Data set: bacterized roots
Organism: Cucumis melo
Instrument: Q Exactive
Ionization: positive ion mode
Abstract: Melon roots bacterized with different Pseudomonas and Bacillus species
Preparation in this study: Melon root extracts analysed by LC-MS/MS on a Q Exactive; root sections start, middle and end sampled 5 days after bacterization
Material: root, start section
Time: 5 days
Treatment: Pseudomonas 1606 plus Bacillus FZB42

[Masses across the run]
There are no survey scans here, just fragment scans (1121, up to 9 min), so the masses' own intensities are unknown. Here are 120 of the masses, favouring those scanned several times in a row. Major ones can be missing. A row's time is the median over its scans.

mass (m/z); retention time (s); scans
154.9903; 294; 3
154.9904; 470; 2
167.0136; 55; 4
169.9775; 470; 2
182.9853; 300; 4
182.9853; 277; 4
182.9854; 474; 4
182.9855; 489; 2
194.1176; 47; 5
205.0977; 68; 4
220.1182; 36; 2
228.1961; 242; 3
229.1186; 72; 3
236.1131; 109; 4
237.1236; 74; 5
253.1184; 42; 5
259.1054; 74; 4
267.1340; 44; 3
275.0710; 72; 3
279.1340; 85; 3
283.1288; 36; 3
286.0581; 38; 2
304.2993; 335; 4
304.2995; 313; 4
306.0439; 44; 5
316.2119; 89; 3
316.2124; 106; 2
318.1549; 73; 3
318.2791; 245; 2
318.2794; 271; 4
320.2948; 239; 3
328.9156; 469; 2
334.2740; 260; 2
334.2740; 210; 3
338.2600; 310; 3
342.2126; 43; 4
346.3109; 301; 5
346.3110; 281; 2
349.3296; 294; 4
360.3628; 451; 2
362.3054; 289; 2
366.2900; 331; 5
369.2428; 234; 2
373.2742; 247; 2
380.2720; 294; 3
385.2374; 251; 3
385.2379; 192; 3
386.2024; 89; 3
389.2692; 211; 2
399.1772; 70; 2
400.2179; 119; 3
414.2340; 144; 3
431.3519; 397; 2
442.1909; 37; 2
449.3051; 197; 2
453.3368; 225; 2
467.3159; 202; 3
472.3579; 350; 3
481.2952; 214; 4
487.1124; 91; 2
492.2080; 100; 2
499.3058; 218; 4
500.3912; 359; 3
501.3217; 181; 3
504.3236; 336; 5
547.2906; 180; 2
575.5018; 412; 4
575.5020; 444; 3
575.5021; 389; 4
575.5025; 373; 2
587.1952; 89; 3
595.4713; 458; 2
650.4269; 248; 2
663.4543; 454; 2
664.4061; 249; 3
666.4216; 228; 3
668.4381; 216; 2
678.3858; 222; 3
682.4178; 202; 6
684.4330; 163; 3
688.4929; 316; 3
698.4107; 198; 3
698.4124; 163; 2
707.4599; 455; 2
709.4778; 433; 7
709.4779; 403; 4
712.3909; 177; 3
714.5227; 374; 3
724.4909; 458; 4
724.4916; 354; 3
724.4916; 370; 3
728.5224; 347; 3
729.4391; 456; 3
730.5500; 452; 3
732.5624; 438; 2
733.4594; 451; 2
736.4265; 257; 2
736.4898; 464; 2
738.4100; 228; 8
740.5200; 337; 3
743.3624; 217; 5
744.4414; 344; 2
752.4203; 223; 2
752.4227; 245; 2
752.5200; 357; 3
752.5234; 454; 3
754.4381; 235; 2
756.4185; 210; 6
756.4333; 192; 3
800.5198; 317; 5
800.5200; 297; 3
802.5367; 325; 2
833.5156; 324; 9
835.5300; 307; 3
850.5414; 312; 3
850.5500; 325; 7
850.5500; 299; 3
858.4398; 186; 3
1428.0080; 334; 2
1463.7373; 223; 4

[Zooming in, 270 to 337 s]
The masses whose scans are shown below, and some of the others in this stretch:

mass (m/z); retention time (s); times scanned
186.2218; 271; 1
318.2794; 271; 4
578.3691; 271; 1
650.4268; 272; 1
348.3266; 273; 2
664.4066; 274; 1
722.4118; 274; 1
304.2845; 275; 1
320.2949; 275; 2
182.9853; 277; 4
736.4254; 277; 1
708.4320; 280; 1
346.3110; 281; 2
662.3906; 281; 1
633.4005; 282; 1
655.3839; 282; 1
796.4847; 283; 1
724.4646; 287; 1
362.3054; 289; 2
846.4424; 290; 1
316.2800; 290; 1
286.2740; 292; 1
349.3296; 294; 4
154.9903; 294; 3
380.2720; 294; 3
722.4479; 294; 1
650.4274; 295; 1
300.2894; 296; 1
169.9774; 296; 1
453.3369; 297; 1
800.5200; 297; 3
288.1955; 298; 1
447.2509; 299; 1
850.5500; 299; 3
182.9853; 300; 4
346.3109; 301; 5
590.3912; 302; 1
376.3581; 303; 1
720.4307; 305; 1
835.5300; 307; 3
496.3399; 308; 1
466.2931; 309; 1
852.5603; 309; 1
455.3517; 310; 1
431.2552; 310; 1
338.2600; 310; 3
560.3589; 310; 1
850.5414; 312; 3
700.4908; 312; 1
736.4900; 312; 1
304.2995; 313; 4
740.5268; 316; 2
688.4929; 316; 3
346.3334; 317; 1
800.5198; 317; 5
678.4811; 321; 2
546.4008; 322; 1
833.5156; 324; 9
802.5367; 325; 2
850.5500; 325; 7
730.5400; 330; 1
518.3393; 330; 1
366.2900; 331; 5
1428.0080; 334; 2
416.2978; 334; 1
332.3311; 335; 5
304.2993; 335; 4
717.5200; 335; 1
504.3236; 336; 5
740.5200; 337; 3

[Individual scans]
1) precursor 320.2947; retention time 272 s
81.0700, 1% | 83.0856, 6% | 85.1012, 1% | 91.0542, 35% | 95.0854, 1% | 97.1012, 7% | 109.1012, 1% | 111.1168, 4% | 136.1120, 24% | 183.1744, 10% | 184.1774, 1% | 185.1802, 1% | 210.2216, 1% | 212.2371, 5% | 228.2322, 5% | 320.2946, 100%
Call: Likely formula C21H38NO ([M]+, ion C21H38NO+).
Assigned peaks:
  83.0856 C6H11+
  91.0542 C7H7+
  97.1012 C7H13+
  111.1168 C8H15+
  136.1120 C9H14N+
  183.1744 C12H23O+
  212.2371 C14H30N+
  228.2322 C14H30NO+ (loss of C7H8)
  320.2946 C21H38NO+ precursor

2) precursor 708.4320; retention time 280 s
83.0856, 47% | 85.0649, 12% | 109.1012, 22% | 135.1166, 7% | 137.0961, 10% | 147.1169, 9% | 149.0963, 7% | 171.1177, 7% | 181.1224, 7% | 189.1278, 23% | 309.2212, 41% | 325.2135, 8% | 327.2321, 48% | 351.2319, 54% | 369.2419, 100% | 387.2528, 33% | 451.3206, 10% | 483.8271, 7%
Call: Likely formula C38H58O11 ([M+NH4]+, ion C38H62NO11+).
Assigned peaks:
  83.0856 C6H11+
  85.0649 C5H9O+
  109.1012 C8H13+
  135.1166 C10H15+
  137.0961 C9H13O+
  147.1169 C11H15+
  149.0963 C10H13O+
  171.1177 C13H15+
  181.1224 C11H17O2+
  189.1278 C13H17O+
  309.2212 C22H29O+
  327.2321 C22H31O2+
  351.2319 C24H31O2+
  369.2419 C24H33O3+
  387.2528 C24H35O4+
  451.3206 C30H43O3+

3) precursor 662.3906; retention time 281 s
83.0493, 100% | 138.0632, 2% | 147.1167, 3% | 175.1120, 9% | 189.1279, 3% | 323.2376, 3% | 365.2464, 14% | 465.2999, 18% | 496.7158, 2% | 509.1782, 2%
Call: Likely formula C36H52O10 ([M+NH4]+, ion C36H56NO10+).
Assigned peaks:
  83.0493 C5H7O+
  175.1120 C12H15O+
  365.2464 C25H33O2+
  465.2999 C30H41O4+

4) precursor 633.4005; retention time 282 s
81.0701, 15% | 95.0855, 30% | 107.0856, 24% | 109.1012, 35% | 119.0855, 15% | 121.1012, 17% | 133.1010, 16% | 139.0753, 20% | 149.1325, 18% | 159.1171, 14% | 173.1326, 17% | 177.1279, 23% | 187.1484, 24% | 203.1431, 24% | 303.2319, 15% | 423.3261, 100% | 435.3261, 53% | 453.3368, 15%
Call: Composition C36H57O9+; not identified further.
Assigned peaks:
  81.0701 C6H9+
  95.0855 C7H11+
  107.0856 C8H11+
  109.1012 C8H13+
  119.0855 C9H11+
  133.1010 C10H13+
  139.0753 C8H11O2+
  149.1325 C11H17+
  159.1171 C12H15+
  173.1326 C13H17+
  177.1279 C12H17O+
  187.1484 C14H19+
  203.1431 C14H19O+
  303.2319 C20H31O2+
  423.3261 C29H43O2+
  435.3261 C30H43O2+
  453.3368 C30H45O3+

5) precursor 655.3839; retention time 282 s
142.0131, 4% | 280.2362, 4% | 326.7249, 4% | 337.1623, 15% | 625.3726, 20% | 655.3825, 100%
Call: Composition C36H56NaO9+; not identified further. This ion alone may not settle the call.
Assigned peaks:
  337.1623 C16H26NaO6+
  625.3726 C35H54NaO8+ (loss of CH2O)
  655.3825 C36H56NaO9+ precursor

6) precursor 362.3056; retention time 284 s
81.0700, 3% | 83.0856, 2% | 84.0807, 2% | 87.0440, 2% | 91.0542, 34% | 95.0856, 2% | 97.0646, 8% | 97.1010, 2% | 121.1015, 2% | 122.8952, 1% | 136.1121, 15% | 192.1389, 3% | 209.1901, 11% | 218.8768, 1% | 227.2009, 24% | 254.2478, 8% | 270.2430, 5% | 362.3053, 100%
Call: Composition C23H40NO2+; not identified further.
Assigned peaks:
  81.0700 C6H9+
  83.0856 C6H11+
  84.0807 C5H10N+
  87.0440 C4H7O2+
  91.0542 C7H7+
  95.0856 C7H11+
  97.0646 C6H9O+
  97.1010 C7H13+
  136.1121 C9H14N+
  192.1389 C12H18NO+
  209.1901 C14H25O+
  227.2009 C14H27O2+
  254.2478 C16H32NO+
  270.2430 C16H32NO2+ (loss of C7H8)
  362.3053 C23H40NO2+ precursor

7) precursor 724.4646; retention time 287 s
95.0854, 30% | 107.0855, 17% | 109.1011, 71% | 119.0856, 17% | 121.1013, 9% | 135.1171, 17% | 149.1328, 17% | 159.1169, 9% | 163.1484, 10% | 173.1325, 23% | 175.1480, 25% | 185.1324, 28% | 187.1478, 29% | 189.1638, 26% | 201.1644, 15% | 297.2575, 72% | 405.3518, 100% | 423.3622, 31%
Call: Formula candidates: C39H66NO11+, score 0.60. Assuming C39H66NO11+: peaks explained: 423.3622 C30H47O+, 405.3518 C30H45+, 297.2575 C22H33+, 201.1644 C15H21+, 189.1638 C14H21+, 187.1478 C14H19+, 185.1324 C14H17+, 175.1480 C13H19+, 173.1325 C13H17+, 163.1484 C12H19+, 159.1169 C12H15+, 149.1328 C11H17+, 135.1171 C10H15+, 119.0856 C9H11+, 109.1011 C8H13+, 107.0855 C8H11+, 95.0854 C7H11+. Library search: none.

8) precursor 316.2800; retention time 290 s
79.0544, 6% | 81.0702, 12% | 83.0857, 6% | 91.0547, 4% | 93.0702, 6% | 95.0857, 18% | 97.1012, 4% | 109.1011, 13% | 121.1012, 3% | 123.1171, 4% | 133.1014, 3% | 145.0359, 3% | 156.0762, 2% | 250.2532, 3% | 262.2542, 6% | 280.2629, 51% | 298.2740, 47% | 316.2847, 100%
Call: Small ions: 109.1011 C8H13+, 97.1012 C7H13+, 95.0857 C7H11+, 93.0702 C7H9+, 91.0547 C7H7+, 83.0857 C6H11+, 81.0702 C6H9+, 79.0544 C6H7+. No confident formula. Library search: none.

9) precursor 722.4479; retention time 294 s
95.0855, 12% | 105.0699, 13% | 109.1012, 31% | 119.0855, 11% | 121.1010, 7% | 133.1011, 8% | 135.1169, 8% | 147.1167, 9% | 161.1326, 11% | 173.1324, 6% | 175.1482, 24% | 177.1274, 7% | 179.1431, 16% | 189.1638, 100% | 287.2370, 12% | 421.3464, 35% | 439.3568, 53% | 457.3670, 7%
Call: Likely formula C39H60O11 ([M+NH4]+, ion C39H64NO11+).
Assigned peaks:
  95.0855 C7H11+
  105.0699 C8H9+
  109.1012 C8H13+
  119.0855 C9H11+
  133.1011 C10H13+
  135.1169 C10H15+
  147.1167 C11H15+
  161.1326 C12H17+
  173.1324 C13H17+
  175.1482 C13H19+
  177.1274 C12H17O+
  179.1431 C12H19O+
  189.1638 C14H21+
  287.2370 C20H31O+
  421.3464 C30H45O+
  439.3568 C30H47O2+
  457.3670 C30H49O3+

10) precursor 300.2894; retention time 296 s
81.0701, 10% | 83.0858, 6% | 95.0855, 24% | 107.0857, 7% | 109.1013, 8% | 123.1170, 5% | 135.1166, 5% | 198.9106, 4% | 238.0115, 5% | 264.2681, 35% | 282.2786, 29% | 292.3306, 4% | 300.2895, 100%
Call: Composition C18H38NO2+; not identified further.
Assigned peaks:
  81.0701 C6H9+
  83.0858 C6H11+
  95.0855 C7H11+
  107.0857 C8H11+
  109.1013 C8H13+
  123.1170 C9H15+
  135.1166 C10H15+
  264.2681 C18H34N+ (loss of 2 H2O)
  282.2786 C18H36NO+ (loss of H2O)
  300.2895 C18H38NO2+ precursor

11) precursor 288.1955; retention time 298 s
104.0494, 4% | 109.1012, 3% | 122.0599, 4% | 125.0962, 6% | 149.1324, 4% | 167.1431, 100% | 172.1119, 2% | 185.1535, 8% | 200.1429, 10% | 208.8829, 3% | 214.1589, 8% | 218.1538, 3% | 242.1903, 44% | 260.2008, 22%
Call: Composition C18H26NO2+; not identified further.
Assigned peaks:
  125.0962 C8H13O+
  149.1324 C11H17+
  167.1431 C11H19O+
  185.1535 C11H21O2+
  200.1429 C14H18N+ (loss of C4H8O2)
  214.1589 C15H20N+ (loss of C3H6O2)
  242.1903 C17H24N+ (loss of CH2O2)
  260.2008 C17H26NO+ (loss of CO)

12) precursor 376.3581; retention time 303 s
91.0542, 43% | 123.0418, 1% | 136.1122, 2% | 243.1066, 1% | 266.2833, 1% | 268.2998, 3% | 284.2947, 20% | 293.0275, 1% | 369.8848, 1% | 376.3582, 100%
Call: Likely formula C25H46NO ([M]+, ion C25H46NO+).
Candidates for C25H46NO [M]+, with the chance of each:
  benzyl-(2-hydroxyhexadecyl)-dimethylazanium, CCCCCCCCCCCCCCC(O)C[N+](C)(C)Cc1ccccc1 46%
  none of these 54%
Assigned peaks:
  91.0542 C7H7+
  268.2998 C18H38N+
  284.2947 C18H38NO+ (loss of C7H8)
  376.3582 C25H46NO+ precursor

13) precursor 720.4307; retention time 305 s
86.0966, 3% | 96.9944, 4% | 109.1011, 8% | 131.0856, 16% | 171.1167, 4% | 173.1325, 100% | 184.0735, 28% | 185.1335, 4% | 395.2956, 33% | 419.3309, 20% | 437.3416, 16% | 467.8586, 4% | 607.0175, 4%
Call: Small ions: 173.1325 C13H17+, 131.0856 C10H11+, 109.1011 C8H13+. Formula candidates: C39H62NO11+, score 0.15. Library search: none.

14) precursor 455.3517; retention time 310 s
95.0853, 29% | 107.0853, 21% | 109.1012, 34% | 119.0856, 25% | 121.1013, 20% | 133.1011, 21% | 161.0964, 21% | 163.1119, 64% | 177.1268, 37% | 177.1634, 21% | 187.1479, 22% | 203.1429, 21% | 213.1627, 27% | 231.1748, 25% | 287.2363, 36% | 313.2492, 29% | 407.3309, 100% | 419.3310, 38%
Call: Likely formula C30H46O3 ([M+H]+, ion C30H47O3+).
Assigned peaks:
  95.0853 C7H11+
  107.0853 C8H11+
  109.1012 C8H13+
  119.0856 C9H11+
  133.1011 C10H13+
  161.0964 C11H13O+
  163.1119 C11H15O+
  177.1268 C12H17O+
  177.1634 C13H21+
  187.1479 C14H19+
  203.1429 C14H19O+
  231.1748 C16H23O+
  287.2363 C20H31O+
  407.3309 C29H43O+ (loss of CH4O2)
  419.3310 C30H43O+ (loss of 2 H2O)

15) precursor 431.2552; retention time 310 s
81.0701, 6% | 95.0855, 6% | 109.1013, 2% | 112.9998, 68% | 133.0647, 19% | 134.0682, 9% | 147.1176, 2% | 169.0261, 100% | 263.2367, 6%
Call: Tentative composition C22H40O6P+. This ion alone may not settle the call.
Assigned peaks:
  81.0701 C6H9+
  95.0855 C7H11+
  112.9998 CH6O4P+
  133.0647 C9H9O+
  169.0261 C4H10O5P+
  263.2367 C18H31O+

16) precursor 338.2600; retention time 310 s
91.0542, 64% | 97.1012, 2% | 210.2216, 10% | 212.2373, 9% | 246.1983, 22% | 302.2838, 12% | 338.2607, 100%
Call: Composition C21H37ClN+; not identified further. Class: Benzene and substituted derivatives.
Assigned peaks:
  91.0542 C7H7+
  210.2216 C14H28N+
  212.2373 C14H30N+
  246.1983 C14H29ClN+ (loss of C7H8)
  302.2838 C21H36N+ (loss of HCl)
  338.2607 C21H37ClN+ precursor

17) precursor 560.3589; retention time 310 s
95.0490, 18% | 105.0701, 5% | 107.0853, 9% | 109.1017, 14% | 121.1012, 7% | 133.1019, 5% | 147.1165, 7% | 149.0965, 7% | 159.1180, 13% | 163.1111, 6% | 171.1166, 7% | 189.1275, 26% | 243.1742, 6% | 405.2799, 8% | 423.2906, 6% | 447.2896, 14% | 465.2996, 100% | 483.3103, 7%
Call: Likely formula C32H46O7 ([M+NH4]+, ion C32H50NO7+).
Candidates for C32H46O7 [M+NH4]+, with the chance of each:
  CC(=O)OC(C)(C)C=CC(=O)C(C)(O)C1C(O)CC2(C)C3CC=C4C(C=C(O)CC4(C)C)C3(C)C(=O)CC12C 9%
  16-deoxycucurbitacin B, CC(=O)OC(C)(C)C=CC(=O)C(C)(O)C1CCC2(C)C3CC=C4C(CC(O)C(=O)C4(C)C)C3(C)C(=O)CC12C 4%
  CC(=O)OC(C)(C)C=CC(=O)C(C)C1C(O)CC2(C)C3CC=C4C(CC(O)C(=O)C4(C)C)C3(C)C(=O)CC12C (in silico) 3%
  none of these 84%
Assigned peaks:
  95.0490 C6H7O+
  105.0701 C8H9+
  107.0853 C8H11+
  109.1017 C8H13+
  133.1019 C10H13+
  147.1165 C11H15+
  149.0965 C10H13O+
  163.1111 C11H15O+
  171.1166 C13H15+
  189.1275 C13H17O+
  243.1742 C17H23O+
  423.2906 C28H39O3+
  447.2896 C30H39O3+
  465.2996 C30H41O4+
  483.3103 C30H43O5+ (loss of C2H7NO2)

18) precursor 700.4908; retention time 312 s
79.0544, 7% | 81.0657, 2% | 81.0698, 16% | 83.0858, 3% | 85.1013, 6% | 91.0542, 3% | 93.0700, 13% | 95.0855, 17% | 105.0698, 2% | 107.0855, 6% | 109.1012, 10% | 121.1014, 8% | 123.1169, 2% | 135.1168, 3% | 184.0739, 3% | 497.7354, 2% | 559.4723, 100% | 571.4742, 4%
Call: Fragments are those of a phosphatidylethanolamine. Mass fits PE 33:3, C38H70NO8P, as [M+H]+.
Assigned peaks:
  79.0544 C6H7+
  81.0698 C6H9+
  85.1013 C6H13+
  93.0700 C7H9+
  95.0855 C7H11+
  107.0855 C8H11+
  109.1012 C8H13+
  559.4723 C36H63O4+

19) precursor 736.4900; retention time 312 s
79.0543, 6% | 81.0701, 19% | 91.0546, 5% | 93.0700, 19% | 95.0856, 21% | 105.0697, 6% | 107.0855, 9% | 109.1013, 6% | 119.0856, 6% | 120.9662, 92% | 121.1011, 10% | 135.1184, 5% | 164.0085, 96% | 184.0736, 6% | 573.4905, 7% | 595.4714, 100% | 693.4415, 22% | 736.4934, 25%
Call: Composition C39H72NNaO8P+; not identified further.
Assigned peaks:
  79.0543 C6H7+
  81.0701 C6H9+
  91.0546 C7H7+
  93.0700 C7H9+
  95.0856 C7H11+
  105.0697 C8H9+
  107.0855 C8H11+
  109.1013 C8H13+
  119.0856 C9H11+
  164.0085 C2H8NNaO4P+
  736.4934 C39H72NNaO8P+ precursor

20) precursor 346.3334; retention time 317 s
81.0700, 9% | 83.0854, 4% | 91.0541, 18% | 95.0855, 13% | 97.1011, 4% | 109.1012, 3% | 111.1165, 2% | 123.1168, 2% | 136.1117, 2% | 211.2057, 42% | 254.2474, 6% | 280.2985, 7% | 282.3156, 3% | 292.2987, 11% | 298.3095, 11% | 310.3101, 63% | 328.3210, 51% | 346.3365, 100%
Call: Small ions: 109.1012 C8H13+, 97.1011 C7H13+, 95.0855 C7H11+, 91.0541 C7H7+, 83.0854 C6H11+, 81.0700 C6H9+. Often a marker: 91.0541 (benzyl or tropylium); isomers are possible. No confident formula. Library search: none.

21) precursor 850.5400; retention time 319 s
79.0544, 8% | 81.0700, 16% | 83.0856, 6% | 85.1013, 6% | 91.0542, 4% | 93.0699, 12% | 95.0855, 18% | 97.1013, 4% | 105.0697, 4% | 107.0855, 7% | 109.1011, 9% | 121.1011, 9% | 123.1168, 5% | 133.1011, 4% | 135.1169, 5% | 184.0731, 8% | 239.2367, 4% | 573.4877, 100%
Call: Likely formula C43H77O13P ([M+NH4]+, ion C43H81NO13P+).
Assigned peaks:
  79.0544 C6H7+
  81.0700 C6H9+
  83.0856 C6H11+
  85.1013 C6H13+
  91.0542 C7H7+
  93.0699 C7H9+
  95.0855 C7H11+
  97.1013 C7H13+
  107.0855 C8H11+
  109.1011 C8H13+
  123.1168 C9H15+
  133.1011 C10H13+
  135.1169 C10H15+
  184.0731 C5H15NO4P+
  573.4877 C37H65O4+

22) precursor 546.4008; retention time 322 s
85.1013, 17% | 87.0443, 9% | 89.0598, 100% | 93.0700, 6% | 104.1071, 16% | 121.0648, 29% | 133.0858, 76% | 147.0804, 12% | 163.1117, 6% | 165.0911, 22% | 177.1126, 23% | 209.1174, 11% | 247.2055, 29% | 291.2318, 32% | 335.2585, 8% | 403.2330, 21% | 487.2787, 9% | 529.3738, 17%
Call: Composition C29H56NO8+; not identified further. Class: Benzene and substituted derivatives.
Assigned peaks:
  85.1013 C6H13+
  87.0443 C4H7O2+
  93.0700 C7H9+
  121.0648 C8H9O+
  147.0804 C10H11O+
  163.1117 C11H15O+
  165.0911 C10H13O2+
  209.1174 C12H17O3+
  247.2055 C17H27O+
  291.2318 C19H31O2+
  403.2330 C20H35O8+
  529.3738 C29H53O8+ (loss of NH3)

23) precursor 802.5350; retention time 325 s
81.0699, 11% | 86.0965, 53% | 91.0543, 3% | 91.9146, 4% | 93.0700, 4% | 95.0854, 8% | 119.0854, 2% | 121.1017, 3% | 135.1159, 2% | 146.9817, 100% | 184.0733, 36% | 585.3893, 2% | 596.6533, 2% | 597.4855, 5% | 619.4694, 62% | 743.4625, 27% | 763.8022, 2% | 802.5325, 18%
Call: Likely formula C44H78NO8P ([M+Na]+, ion C44H78NNaO8P+). Class: Glycerophospholipids.
Assigned peaks:
  81.0699 C6H9+
  86.0965 C5H12N+
  93.0700 C7H9+
  95.0854 C7H11+
  146.9817 C2H5NaO4P+
  743.4625 C41H69NaO8P+ (loss of C3H9N)
  802.5325 C44H78NNaO8P+ precursor

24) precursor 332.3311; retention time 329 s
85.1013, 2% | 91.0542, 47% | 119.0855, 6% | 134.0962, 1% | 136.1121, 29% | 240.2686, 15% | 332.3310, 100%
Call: Composition C23H42N+; not identified further.
Assigned peaks:
  85.1013 C6H13+
  91.0542 C7H7+
  119.0855 C9H11+
  136.1121 C9H14N+
  240.2686 C16H34N+ (loss of C7H8)
  332.3310 C23H42N+ precursor

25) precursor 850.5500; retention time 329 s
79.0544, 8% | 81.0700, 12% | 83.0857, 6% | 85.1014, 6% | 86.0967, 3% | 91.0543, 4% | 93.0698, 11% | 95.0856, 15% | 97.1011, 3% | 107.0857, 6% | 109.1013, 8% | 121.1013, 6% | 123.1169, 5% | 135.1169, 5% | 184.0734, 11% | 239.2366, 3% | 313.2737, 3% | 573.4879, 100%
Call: Small ions: 135.1169 C10H15+, 109.1013 C8H13+, 107.0857 C8H11+, 95.0856 C7H11+, 93.0698 C7H9+, 85.1014 C6H13+, 83.0857 C6H11+, 81.0700 C6H9+, 79.0544 C6H7+. No confident formula. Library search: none.

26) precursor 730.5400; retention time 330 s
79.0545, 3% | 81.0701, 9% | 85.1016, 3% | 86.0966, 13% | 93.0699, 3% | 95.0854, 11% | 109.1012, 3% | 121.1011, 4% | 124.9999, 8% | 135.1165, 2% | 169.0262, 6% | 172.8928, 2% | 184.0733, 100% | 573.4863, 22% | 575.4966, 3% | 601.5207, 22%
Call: Fragments are those of a phosphatidylcholine. Mass fits PC 32:2, C40H76NO8P, as [M+H]+.
Assigned peaks:
  81.0701 C6H9+
  86.0966 C5H12N+
  95.0854 C7H11+
  124.9999 C2H6O4P+
  169.0262 C4H10O5P+
  184.0733 C5H15NO4P+
  573.4863 C37H65O4+
  601.5207 C39H69O4+

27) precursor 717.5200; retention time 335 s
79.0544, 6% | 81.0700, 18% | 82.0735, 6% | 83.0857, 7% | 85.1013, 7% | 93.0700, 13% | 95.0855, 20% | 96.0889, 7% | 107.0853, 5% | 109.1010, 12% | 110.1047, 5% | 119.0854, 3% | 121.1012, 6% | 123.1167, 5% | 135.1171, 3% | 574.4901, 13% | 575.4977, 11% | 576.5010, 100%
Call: Losses from the precursor: C2H8NO4P to 576.5010. Small ions: 109.1010 C8H13+, 95.0855 C7H11+, 93.0700 C7H9+, 85.1013 C6H13+, 83.0857 C6H11+, 81.0700 C6H9+, 79.0544 C6H7+. No confident formula. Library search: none.

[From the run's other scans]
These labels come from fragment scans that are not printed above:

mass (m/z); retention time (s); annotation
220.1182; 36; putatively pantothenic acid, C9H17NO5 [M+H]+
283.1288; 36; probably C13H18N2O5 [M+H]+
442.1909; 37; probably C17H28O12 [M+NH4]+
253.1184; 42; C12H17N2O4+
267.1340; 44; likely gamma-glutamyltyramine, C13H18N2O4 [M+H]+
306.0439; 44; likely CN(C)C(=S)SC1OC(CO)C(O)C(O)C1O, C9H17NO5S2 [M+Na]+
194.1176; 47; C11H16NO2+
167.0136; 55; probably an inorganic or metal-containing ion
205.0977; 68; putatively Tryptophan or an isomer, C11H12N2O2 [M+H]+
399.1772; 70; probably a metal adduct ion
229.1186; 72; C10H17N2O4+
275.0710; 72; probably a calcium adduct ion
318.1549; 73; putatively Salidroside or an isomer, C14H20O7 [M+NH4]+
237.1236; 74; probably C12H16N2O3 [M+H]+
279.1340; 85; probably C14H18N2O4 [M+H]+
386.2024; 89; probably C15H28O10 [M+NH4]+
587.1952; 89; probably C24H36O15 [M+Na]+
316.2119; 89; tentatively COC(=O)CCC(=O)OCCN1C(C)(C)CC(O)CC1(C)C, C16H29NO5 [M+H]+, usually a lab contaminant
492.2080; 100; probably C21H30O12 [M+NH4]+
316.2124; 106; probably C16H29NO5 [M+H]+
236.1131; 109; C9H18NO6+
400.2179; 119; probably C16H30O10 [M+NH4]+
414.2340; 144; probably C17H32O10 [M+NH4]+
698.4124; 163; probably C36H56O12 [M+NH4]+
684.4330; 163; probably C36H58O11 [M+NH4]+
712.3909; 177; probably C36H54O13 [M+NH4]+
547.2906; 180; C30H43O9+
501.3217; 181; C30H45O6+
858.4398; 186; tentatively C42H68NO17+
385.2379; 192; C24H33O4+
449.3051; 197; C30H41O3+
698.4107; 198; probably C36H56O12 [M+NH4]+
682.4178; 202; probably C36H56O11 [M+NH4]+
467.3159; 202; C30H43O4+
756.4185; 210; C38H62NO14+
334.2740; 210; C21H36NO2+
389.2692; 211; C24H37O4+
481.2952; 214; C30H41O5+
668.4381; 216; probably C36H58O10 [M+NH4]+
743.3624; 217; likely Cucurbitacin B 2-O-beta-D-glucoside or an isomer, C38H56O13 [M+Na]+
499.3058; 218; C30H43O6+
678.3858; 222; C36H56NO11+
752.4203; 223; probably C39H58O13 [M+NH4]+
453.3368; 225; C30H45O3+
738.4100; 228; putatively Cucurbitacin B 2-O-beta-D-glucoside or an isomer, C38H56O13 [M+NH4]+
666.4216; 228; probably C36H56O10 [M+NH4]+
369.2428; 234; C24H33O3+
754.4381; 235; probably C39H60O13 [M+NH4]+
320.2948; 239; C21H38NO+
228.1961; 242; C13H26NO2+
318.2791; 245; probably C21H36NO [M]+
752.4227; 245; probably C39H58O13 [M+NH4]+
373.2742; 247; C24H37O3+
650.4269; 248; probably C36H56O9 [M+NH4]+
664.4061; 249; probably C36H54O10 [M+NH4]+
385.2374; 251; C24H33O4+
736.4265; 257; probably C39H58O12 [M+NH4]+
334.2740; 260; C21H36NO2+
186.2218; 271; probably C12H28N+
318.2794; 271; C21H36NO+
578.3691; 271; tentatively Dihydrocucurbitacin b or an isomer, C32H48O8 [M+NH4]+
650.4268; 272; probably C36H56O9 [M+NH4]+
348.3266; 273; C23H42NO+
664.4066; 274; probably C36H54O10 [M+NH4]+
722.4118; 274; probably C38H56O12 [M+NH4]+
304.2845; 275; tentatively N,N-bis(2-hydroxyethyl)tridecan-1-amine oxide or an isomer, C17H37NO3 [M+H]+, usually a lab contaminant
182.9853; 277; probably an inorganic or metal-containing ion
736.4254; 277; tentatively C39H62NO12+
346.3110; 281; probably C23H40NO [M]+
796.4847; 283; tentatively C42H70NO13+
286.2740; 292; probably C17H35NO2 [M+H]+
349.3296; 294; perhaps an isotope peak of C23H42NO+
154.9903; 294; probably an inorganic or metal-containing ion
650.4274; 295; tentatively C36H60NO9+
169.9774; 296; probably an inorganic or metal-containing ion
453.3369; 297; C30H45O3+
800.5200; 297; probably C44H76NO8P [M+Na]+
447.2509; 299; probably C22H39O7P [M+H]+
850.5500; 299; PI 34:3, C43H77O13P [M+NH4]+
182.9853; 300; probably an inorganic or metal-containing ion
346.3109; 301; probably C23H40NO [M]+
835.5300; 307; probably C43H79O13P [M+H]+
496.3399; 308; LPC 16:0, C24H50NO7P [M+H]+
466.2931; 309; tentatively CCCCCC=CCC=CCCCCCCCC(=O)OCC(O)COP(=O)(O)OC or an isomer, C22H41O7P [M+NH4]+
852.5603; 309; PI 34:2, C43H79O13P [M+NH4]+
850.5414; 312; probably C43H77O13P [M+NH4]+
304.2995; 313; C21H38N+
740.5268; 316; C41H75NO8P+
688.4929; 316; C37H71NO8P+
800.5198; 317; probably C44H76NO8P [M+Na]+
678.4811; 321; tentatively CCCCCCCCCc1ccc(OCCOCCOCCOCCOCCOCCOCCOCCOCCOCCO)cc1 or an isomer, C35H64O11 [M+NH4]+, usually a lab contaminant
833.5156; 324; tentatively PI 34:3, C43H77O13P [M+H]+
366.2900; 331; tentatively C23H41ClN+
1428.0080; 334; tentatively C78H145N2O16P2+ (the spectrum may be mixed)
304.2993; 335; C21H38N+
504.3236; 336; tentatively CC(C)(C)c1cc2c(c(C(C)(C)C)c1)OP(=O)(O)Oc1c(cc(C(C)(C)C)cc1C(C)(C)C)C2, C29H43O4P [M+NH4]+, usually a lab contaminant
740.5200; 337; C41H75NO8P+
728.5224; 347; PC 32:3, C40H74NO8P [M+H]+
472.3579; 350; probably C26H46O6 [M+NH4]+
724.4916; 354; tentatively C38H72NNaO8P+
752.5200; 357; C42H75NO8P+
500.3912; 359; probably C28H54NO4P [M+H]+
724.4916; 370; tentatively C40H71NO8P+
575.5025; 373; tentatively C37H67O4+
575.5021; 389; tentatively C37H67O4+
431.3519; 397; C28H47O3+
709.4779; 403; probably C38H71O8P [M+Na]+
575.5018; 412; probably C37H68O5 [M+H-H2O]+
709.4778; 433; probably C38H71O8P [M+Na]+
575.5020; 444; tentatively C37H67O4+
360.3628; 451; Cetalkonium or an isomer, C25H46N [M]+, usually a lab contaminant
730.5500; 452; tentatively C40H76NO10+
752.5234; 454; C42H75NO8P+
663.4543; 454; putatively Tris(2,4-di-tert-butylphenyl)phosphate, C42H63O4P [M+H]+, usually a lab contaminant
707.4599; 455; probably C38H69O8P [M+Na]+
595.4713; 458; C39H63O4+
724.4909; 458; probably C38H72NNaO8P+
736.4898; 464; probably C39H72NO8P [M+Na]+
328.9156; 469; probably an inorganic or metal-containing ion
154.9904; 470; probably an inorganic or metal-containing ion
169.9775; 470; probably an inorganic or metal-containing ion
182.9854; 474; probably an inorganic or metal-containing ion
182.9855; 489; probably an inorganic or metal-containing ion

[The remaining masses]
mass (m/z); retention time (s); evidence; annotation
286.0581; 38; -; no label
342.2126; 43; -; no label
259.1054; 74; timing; probably [M+Na]+ of the molecule that gives 237.1236 (C12H16N2O3)
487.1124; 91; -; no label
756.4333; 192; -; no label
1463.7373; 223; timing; probably [2M+Na]+ of the molecule that gives 738.4100 (putatively Cucurbitacin B 2-O-beta-D-glucoside or an isomer)
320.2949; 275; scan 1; probably C21H38NO [M]+
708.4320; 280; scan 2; probably C38H58O11 [M+NH4]+
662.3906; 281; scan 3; probably C36H52O10 [M+NH4]+
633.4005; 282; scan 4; C36H57O9+
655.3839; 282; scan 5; probably C36H56NaO9+
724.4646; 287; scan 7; no label
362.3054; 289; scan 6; C23H40NO2+
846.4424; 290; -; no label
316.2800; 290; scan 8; no label
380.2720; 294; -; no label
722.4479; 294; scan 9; probably C39H60O11 [M+NH4]+
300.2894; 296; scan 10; C18H38NO2+
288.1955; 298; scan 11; C18H26NO2+
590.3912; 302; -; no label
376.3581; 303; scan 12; probably C25H46NO [M]+
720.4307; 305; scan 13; no label
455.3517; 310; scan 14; probably C30H46O3 [M+H]+
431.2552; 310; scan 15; tentatively C22H40O6P+
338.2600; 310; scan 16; C21H37ClN+
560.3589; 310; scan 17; probably C32H46O7 [M+NH4]+
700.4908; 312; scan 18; PE 33:3, C38H70NO8P [M+H]+
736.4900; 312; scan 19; C39H72NNaO8P+
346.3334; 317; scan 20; no label
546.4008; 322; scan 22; C29H56NO8+
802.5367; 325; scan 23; probably C44H78NO8P [M+Na]+
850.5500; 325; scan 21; probably C43H77O13P [M+NH4]+
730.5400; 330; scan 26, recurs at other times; PC 32:2, C40H76NO8P [M+H]+ (perhaps background, or a peak's tail)
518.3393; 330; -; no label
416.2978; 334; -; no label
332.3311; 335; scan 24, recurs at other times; C23H42N+ (perhaps background, or a peak's tail)
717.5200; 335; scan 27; no label
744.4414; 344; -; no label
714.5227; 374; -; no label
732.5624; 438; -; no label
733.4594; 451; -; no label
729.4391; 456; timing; probably [M+2Na-H]+ of the molecule that gives 707.4599 (C38H69O8P)

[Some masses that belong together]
- At 74 s, 2 masses probably come from one molecule, C12H16N2O3: 237.1236 [M+H]+ and 259.1054 [M+Na]+.
- At 228 s, 2 masses probably come from one molecule, putatively Cucurbitacin B 2-O-beta-D-glucoside or an isomer (C38H56O13): 738.4100 [M+NH4]+ and 1463.7373 [2M+Na]+.
- At 455 s, 2 masses probably come from one molecule, C38H69O8P: 707.4599 [M+Na]+ and 729.4391 [M+2Na-H]+.